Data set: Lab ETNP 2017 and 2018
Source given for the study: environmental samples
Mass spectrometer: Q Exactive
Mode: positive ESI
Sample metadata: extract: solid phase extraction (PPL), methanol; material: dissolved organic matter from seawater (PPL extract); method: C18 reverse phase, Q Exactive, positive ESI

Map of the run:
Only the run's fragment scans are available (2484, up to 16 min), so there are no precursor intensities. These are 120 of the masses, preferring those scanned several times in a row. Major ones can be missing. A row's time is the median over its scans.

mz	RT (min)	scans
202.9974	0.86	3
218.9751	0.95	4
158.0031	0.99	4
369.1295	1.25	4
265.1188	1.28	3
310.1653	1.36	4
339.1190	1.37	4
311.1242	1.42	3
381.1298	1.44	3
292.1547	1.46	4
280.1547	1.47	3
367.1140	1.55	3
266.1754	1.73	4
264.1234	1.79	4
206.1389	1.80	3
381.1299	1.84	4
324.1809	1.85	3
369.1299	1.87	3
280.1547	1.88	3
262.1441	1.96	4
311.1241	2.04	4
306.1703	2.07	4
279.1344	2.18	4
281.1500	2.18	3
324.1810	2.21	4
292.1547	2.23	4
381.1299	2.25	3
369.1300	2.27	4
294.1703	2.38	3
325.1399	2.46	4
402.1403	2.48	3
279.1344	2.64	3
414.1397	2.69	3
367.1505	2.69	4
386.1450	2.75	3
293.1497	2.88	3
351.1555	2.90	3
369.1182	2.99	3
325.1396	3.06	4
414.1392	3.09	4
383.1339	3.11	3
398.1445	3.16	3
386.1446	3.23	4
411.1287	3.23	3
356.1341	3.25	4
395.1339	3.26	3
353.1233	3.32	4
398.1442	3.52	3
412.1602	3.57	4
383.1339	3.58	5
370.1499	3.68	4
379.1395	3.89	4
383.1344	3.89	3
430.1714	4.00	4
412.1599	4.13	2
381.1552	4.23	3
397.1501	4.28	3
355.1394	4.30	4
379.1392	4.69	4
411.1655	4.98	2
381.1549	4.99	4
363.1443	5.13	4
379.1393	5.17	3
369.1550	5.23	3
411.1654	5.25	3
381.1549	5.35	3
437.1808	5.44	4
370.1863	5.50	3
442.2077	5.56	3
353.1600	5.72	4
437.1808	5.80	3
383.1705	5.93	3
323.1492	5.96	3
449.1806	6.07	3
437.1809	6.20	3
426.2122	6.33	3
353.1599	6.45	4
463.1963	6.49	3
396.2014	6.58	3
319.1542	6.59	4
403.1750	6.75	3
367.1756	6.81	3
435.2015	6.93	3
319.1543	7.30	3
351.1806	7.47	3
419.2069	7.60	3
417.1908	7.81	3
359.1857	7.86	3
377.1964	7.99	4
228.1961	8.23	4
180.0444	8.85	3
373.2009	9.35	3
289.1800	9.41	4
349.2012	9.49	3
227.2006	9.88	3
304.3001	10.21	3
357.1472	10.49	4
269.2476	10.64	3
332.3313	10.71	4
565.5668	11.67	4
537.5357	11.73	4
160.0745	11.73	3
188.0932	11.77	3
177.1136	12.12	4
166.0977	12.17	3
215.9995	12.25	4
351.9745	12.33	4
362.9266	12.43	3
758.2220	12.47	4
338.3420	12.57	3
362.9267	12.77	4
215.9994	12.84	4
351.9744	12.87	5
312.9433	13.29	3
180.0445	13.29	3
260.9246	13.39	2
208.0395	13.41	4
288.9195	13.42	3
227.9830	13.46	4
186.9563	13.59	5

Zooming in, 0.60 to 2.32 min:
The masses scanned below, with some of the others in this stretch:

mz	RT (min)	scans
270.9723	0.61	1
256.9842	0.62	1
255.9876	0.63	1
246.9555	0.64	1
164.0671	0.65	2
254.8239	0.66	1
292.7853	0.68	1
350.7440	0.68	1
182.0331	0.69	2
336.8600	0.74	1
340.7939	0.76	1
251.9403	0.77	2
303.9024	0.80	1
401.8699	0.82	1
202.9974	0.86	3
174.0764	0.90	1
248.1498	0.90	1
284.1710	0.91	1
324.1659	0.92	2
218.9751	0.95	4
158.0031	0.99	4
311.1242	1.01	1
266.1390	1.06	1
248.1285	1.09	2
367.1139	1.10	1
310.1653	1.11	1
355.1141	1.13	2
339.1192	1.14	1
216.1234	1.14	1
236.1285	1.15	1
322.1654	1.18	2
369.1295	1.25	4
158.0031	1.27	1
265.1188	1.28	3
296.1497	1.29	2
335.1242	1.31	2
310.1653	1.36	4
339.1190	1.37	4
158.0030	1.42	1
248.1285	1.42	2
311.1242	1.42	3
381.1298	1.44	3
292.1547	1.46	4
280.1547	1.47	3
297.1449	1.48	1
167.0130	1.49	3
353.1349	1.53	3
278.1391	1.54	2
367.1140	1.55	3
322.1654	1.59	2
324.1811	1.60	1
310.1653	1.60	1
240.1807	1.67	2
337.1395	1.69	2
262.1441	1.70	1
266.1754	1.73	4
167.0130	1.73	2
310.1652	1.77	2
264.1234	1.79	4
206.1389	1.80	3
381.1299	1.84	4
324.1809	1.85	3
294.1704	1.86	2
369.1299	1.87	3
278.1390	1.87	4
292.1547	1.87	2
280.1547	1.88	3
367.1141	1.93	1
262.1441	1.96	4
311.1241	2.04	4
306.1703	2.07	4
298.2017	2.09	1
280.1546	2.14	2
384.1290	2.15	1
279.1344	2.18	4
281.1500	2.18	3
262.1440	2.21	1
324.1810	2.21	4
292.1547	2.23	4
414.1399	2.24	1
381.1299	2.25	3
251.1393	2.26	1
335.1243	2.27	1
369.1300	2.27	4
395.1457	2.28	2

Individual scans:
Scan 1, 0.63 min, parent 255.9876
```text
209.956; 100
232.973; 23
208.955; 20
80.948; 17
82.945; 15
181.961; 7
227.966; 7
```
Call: Likely inorganic or metal-containing ion.

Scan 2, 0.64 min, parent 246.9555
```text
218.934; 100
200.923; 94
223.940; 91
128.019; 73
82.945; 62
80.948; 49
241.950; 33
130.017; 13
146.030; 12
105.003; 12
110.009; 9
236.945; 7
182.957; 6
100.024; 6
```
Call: Likely inorganic or metal-containing ion.

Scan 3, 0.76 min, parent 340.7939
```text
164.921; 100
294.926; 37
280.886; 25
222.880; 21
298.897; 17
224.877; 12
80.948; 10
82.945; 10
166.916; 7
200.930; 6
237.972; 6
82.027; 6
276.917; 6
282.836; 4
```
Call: Likely inorganic or metal-containing ion.

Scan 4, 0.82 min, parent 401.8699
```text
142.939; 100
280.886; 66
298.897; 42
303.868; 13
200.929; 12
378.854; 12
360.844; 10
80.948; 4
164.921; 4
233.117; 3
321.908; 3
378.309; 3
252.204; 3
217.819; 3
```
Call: Likely inorganic or metal-containing ion.

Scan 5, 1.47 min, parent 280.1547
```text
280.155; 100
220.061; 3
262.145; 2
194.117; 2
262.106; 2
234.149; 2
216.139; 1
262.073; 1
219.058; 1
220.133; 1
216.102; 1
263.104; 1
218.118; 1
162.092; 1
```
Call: Mass differences fit H2O to 262.145, CH2O2 to 234.149, C2H4O2 to 220.133, CH2O2 + H2O to 216.139. Tentative composition C15H22NO4+.

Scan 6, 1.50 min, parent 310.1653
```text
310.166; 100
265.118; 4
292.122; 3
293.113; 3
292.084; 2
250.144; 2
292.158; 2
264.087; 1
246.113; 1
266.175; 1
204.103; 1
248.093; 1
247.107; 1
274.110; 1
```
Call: Mass differences fit CO2 to 266.175, C2H4O2 to 250.144. Tentative composition C16H24NO5+.

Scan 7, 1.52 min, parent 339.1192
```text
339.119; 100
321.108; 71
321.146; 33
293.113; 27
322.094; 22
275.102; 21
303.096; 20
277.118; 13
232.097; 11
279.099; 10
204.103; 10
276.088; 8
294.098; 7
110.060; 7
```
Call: Mass differences fit H2O to 321.108, C2H4O2 to 279.099, CH2O2 + H2O to 275.102. Ion C15H19N2O7+, likely [M+H]+ of C15H18N2O7; structure open.

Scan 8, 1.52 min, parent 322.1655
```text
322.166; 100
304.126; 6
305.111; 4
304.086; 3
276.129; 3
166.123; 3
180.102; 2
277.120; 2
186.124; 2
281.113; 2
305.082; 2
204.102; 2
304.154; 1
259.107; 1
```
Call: Composition C17H24NO5+; not identified further. A better scan would help confirm this.

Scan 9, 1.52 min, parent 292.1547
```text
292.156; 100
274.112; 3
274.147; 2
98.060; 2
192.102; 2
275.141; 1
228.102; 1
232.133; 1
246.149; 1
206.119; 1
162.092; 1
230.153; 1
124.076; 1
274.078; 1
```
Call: Mass differences fit CH2O2 to 246.149, C2H4O2 to 232.133. Ion C16H22NO4+, likely [M+H]+ of C16H21NO4; structure open.

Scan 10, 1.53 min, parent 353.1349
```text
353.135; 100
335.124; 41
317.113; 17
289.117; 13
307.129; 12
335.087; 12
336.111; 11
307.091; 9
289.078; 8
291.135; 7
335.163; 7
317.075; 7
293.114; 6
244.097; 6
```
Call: Mass differences fit H2O to 335.124, CH2O2 to 307.129, C2H4O2 to 293.114. Tentative composition C16H21N2O7+.

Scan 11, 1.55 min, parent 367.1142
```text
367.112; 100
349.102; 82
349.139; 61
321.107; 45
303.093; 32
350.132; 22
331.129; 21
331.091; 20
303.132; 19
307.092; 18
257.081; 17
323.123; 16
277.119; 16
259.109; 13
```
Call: Composition C16H19N2O8+; not identified further.

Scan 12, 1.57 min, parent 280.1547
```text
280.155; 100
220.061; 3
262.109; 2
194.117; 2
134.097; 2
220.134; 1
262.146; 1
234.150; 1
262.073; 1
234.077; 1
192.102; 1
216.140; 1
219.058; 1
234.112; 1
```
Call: Mass differences fit CH2O2 to 234.150, C2H4O2 to 220.134, CH2O2 + H2O to 216.140, C6H10O4 to 134.097. Tentative composition C15H22NO4+.

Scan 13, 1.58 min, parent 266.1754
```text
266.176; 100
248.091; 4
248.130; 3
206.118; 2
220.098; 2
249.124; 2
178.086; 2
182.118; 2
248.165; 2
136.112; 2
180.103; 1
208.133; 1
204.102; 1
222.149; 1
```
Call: Mass differences fit H2O to 248.165. Composition C15H24NO3+; not identified further. A better scan would help confirm this.

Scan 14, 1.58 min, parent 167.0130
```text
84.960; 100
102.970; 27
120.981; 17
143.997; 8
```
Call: Likely inorganic or metal-containing ion.

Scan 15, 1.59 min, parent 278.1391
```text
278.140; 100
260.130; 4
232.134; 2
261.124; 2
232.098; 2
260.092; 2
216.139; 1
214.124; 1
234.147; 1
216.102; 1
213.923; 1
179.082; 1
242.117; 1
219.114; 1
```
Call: Mass differences fit H2O to 260.130, CH2O2 to 232.134, C2H6O to 232.098, CH2O2 + H2O to 214.124. Composition C15H20NO4+; not identified further. A better scan would help confirm this.

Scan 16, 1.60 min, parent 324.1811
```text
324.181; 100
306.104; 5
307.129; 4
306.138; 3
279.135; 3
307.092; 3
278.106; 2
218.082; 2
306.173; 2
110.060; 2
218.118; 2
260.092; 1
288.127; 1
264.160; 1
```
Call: Mass differences fit C2H4O2 to 264.160. Tentative composition C17H26NO5+. A better scan would help confirm this.

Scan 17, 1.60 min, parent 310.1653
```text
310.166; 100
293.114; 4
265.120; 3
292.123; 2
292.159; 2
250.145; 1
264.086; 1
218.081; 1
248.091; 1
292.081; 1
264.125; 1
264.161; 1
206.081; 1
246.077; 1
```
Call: Mass differences fit CH2O2 to 264.161, C2H4O2 to 250.145. Tentative composition C16H24NO5+.

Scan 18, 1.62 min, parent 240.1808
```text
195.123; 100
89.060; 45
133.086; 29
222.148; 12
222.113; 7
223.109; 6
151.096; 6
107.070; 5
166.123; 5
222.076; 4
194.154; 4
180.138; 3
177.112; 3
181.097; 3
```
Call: Mass differences fit C2H7N to 195.123. Ion C10H26NO5+, likely [M+NH4]+ of C10H22O5; structure open. A better scan would help confirm this.
Ranked candidates for C10H22O5 [M+NH4]+:
  3,6,9,12-Tetraoxatetradecan-1-ol, CCOCCOCCOCCOCCO: 0.35
  not listed: 0.65

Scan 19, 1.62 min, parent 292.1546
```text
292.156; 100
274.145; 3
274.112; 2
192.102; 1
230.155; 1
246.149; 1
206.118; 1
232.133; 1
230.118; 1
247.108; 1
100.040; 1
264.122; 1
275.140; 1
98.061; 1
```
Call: Mass differences fit H2O to 274.145, CH2O2 to 246.149, C2H4O2 to 232.133. Ion C16H22NO4+, likely [M+H]+ of C16H21NO4; structure open.
Ranked candidates for C16H21NO4 [M+H]+:
  O=C1CC2CC3C(=O)C4(O)N5CCCC13C4(C2)C(O)CC5: 0.15
  O=C1C=C2C(O)(CCCN3CCC4=CCC(O)CC423)CO1: 0.10
  not listed: 0.75

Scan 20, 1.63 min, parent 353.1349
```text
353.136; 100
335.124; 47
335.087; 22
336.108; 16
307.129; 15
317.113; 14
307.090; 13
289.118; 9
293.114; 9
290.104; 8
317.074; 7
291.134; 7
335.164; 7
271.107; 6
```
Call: Mass differences fit NH3 to 336.108, H2O to 335.124, CH2O2 to 307.129, CH2O2 + H2O to 289.118. Tentative composition C16H21N2O7+.

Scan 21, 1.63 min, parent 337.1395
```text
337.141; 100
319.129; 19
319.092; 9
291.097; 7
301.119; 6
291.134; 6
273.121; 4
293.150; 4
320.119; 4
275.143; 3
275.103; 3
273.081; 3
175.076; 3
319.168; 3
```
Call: Mass differences fit H2O to 319.129, 2 H2O to 301.119, CH2O2 to 291.134, C2H6O to 291.097. Tentative composition C16H21N2O6+.

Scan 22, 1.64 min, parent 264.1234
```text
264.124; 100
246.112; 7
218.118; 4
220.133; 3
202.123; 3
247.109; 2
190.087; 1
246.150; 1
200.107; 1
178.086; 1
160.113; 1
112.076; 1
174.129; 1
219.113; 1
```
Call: Mass differences fit CO2 to 220.133, CH2O2 to 218.118, CH2O2 + H2O to 200.107. Composition C14H18NO4+; not identified further.

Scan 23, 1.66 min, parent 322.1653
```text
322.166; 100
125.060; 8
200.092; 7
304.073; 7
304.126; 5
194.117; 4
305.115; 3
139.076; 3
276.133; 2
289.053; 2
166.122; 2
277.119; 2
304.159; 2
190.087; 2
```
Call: Ion C17H24NO5+, likely [M+H]+ of C17H23NO5; structure open.

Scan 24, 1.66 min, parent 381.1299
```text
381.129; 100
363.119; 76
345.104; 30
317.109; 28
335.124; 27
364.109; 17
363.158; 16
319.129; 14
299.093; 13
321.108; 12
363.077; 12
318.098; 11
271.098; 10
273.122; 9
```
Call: Mass differences fit H2O to 363.119, CH2O2 to 335.124, C2H4O2 to 321.108. Tentative composition C17H21N2O8+. A better scan would help confirm this.

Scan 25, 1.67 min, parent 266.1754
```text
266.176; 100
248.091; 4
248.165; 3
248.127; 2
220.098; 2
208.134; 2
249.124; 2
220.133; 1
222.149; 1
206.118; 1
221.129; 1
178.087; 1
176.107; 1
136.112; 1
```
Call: Mass differences fit H2O to 248.165, C2H6O to 220.133. Tentative composition C15H24NO3+.

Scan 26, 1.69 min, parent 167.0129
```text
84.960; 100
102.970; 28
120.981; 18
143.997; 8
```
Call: Likely inorganic or metal-containing ion.

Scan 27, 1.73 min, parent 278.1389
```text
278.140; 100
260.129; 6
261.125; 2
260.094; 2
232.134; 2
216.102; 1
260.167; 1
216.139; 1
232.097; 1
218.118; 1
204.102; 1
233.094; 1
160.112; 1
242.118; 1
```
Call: Mass differences fit H2O to 260.129, CH2O2 to 232.134, C2H6O to 232.097, C2H4O2 to 218.118. Composition C15H20NO4+; not identified further.

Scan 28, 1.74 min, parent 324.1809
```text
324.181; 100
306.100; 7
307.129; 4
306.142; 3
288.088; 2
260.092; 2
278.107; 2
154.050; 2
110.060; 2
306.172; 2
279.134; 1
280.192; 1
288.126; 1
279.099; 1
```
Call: Mass differences fit CO2 to 280.192. Tentative composition C17H26NO5+. A better scan would help confirm this.

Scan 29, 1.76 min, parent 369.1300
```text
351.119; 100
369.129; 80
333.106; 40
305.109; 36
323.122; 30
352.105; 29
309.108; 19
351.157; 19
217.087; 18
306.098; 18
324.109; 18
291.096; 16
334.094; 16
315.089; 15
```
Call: Mass differences fit H2O to 351.119, H2O + NH3 to 334.094, CH3NO to 324.109. Tentative composition C16H21N2O8+. A better scan would help confirm this.

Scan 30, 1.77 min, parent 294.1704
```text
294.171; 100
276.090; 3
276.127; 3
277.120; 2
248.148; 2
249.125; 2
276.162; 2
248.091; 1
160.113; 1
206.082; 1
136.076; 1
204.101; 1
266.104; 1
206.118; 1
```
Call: Tentative composition C16H24NO4+.

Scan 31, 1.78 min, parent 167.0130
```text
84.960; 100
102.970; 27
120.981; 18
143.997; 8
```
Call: Likely inorganic or metal-containing ion.

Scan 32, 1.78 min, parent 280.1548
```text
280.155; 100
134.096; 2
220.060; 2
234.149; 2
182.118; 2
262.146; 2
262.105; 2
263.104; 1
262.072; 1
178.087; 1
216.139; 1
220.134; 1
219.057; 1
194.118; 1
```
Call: Mass differences fit CH2O2 to 234.149, C2H4O2 to 220.134, CH2O2 + H2O to 216.139, C6H10O4 to 134.096. Tentative composition C15H22NO4+.

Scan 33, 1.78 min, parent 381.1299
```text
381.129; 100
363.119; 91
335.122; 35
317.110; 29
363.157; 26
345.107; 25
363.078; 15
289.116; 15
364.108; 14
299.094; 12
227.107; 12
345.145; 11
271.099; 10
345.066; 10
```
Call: Mass differences fit H2O to 363.119. Composition C17H21N2O8+; not identified further. A better scan would help confirm this.

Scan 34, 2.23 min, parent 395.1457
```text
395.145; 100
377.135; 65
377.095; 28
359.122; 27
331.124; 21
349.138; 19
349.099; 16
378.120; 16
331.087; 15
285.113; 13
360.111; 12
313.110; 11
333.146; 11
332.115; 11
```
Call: Mass differences fit NH3 to 378.120, H2O to 377.135. Tentative composition C18H23N2O8+. A better scan would help confirm this.

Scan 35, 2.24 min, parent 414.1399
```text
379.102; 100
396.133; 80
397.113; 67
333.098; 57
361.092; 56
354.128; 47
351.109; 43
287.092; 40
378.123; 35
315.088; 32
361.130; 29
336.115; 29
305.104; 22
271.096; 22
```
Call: Mass differences fit NH3 to 397.113, H2O + NH3 to 379.102.

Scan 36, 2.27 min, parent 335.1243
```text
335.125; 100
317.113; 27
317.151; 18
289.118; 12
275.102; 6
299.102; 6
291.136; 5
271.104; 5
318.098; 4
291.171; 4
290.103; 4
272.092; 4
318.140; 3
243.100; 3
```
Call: Mass differences fit NH3 to 318.098, H2O to 317.113, CO2 to 291.136, CH3NO to 290.103. Composition C16H19N2O6+; not identified further.

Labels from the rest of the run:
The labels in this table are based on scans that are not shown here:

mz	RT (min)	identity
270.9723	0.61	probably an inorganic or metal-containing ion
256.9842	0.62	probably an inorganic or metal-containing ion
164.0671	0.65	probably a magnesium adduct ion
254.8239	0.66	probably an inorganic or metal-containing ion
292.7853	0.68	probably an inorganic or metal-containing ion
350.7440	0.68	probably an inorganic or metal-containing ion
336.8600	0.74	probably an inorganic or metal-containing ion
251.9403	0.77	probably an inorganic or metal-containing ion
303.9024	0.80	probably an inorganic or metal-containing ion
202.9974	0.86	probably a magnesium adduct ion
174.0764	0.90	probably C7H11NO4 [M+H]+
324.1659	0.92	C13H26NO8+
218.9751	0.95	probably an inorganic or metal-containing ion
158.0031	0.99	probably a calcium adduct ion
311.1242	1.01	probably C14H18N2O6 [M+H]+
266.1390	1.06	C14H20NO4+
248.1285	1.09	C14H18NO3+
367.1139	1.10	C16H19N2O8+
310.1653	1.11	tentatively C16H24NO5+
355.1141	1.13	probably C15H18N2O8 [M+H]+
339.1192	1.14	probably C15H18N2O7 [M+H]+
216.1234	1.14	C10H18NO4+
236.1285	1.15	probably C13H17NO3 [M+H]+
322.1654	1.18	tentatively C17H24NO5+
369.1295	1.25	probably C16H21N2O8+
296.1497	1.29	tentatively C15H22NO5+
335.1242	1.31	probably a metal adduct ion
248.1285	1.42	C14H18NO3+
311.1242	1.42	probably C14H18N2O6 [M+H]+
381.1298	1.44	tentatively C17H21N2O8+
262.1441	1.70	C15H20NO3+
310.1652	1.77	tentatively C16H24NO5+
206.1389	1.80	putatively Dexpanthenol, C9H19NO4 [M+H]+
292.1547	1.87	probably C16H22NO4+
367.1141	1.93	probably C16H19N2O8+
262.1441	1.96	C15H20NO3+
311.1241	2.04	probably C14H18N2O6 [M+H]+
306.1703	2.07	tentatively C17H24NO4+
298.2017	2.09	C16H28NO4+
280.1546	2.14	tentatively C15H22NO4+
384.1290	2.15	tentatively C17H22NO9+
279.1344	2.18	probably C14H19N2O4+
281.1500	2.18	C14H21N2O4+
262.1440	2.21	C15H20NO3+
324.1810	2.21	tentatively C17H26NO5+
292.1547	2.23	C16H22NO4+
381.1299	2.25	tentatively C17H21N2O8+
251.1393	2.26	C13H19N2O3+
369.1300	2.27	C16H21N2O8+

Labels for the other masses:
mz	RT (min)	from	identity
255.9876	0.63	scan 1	probably an inorganic or metal-containing ion
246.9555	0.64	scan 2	probably an inorganic or metal-containing ion
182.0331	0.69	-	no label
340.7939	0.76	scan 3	probably an inorganic or metal-containing ion
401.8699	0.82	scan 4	probably an inorganic or metal-containing ion
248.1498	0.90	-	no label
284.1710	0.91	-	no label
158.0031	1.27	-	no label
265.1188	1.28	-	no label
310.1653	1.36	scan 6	tentatively C16H24NO5+
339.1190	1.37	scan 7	probably C15H18N2O7 [M+H]+
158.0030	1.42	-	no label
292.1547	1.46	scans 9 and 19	probably C16H21NO4 [M+H]+
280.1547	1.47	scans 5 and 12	tentatively C15H22NO4+
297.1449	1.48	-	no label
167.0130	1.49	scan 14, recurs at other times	probably an inorganic or metal-containing ion (perhaps background, or a peak's tail)
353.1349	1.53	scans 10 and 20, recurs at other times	tentatively C16H21N2O7+ (perhaps background, or a peak's tail)
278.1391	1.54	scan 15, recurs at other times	probably C15H20NO4+ (perhaps background, or a peak's tail)
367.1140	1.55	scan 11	probably C16H19N2O8+
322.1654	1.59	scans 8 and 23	probably C17H23NO5 [M+H]+
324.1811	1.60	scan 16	tentatively C17H26NO5+
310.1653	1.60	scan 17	tentatively C16H24NO5+
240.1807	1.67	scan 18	probably C10H22O5 [M+NH4]+
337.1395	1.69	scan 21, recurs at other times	tentatively C16H21N2O6+ (perhaps background, or a peak's tail)
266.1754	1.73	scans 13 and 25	probably C15H24NO3+
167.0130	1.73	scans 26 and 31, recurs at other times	probably an inorganic or metal-containing ion (perhaps background, or a peak's tail)
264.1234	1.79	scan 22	C14H18NO4+
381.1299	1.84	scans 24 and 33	tentatively C17H21N2O8+
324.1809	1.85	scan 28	tentatively C17H26NO5+
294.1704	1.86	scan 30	tentatively C16H24NO4+
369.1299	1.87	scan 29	tentatively C16H21N2O8+
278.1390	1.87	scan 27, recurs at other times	probably C15H20NO4+ (perhaps background, or a peak's tail)
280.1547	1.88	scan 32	tentatively C15H22NO4+
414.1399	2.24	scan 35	no label
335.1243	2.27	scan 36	probably C16H19N2O6+
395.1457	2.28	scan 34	tentatively C18H23N2O8+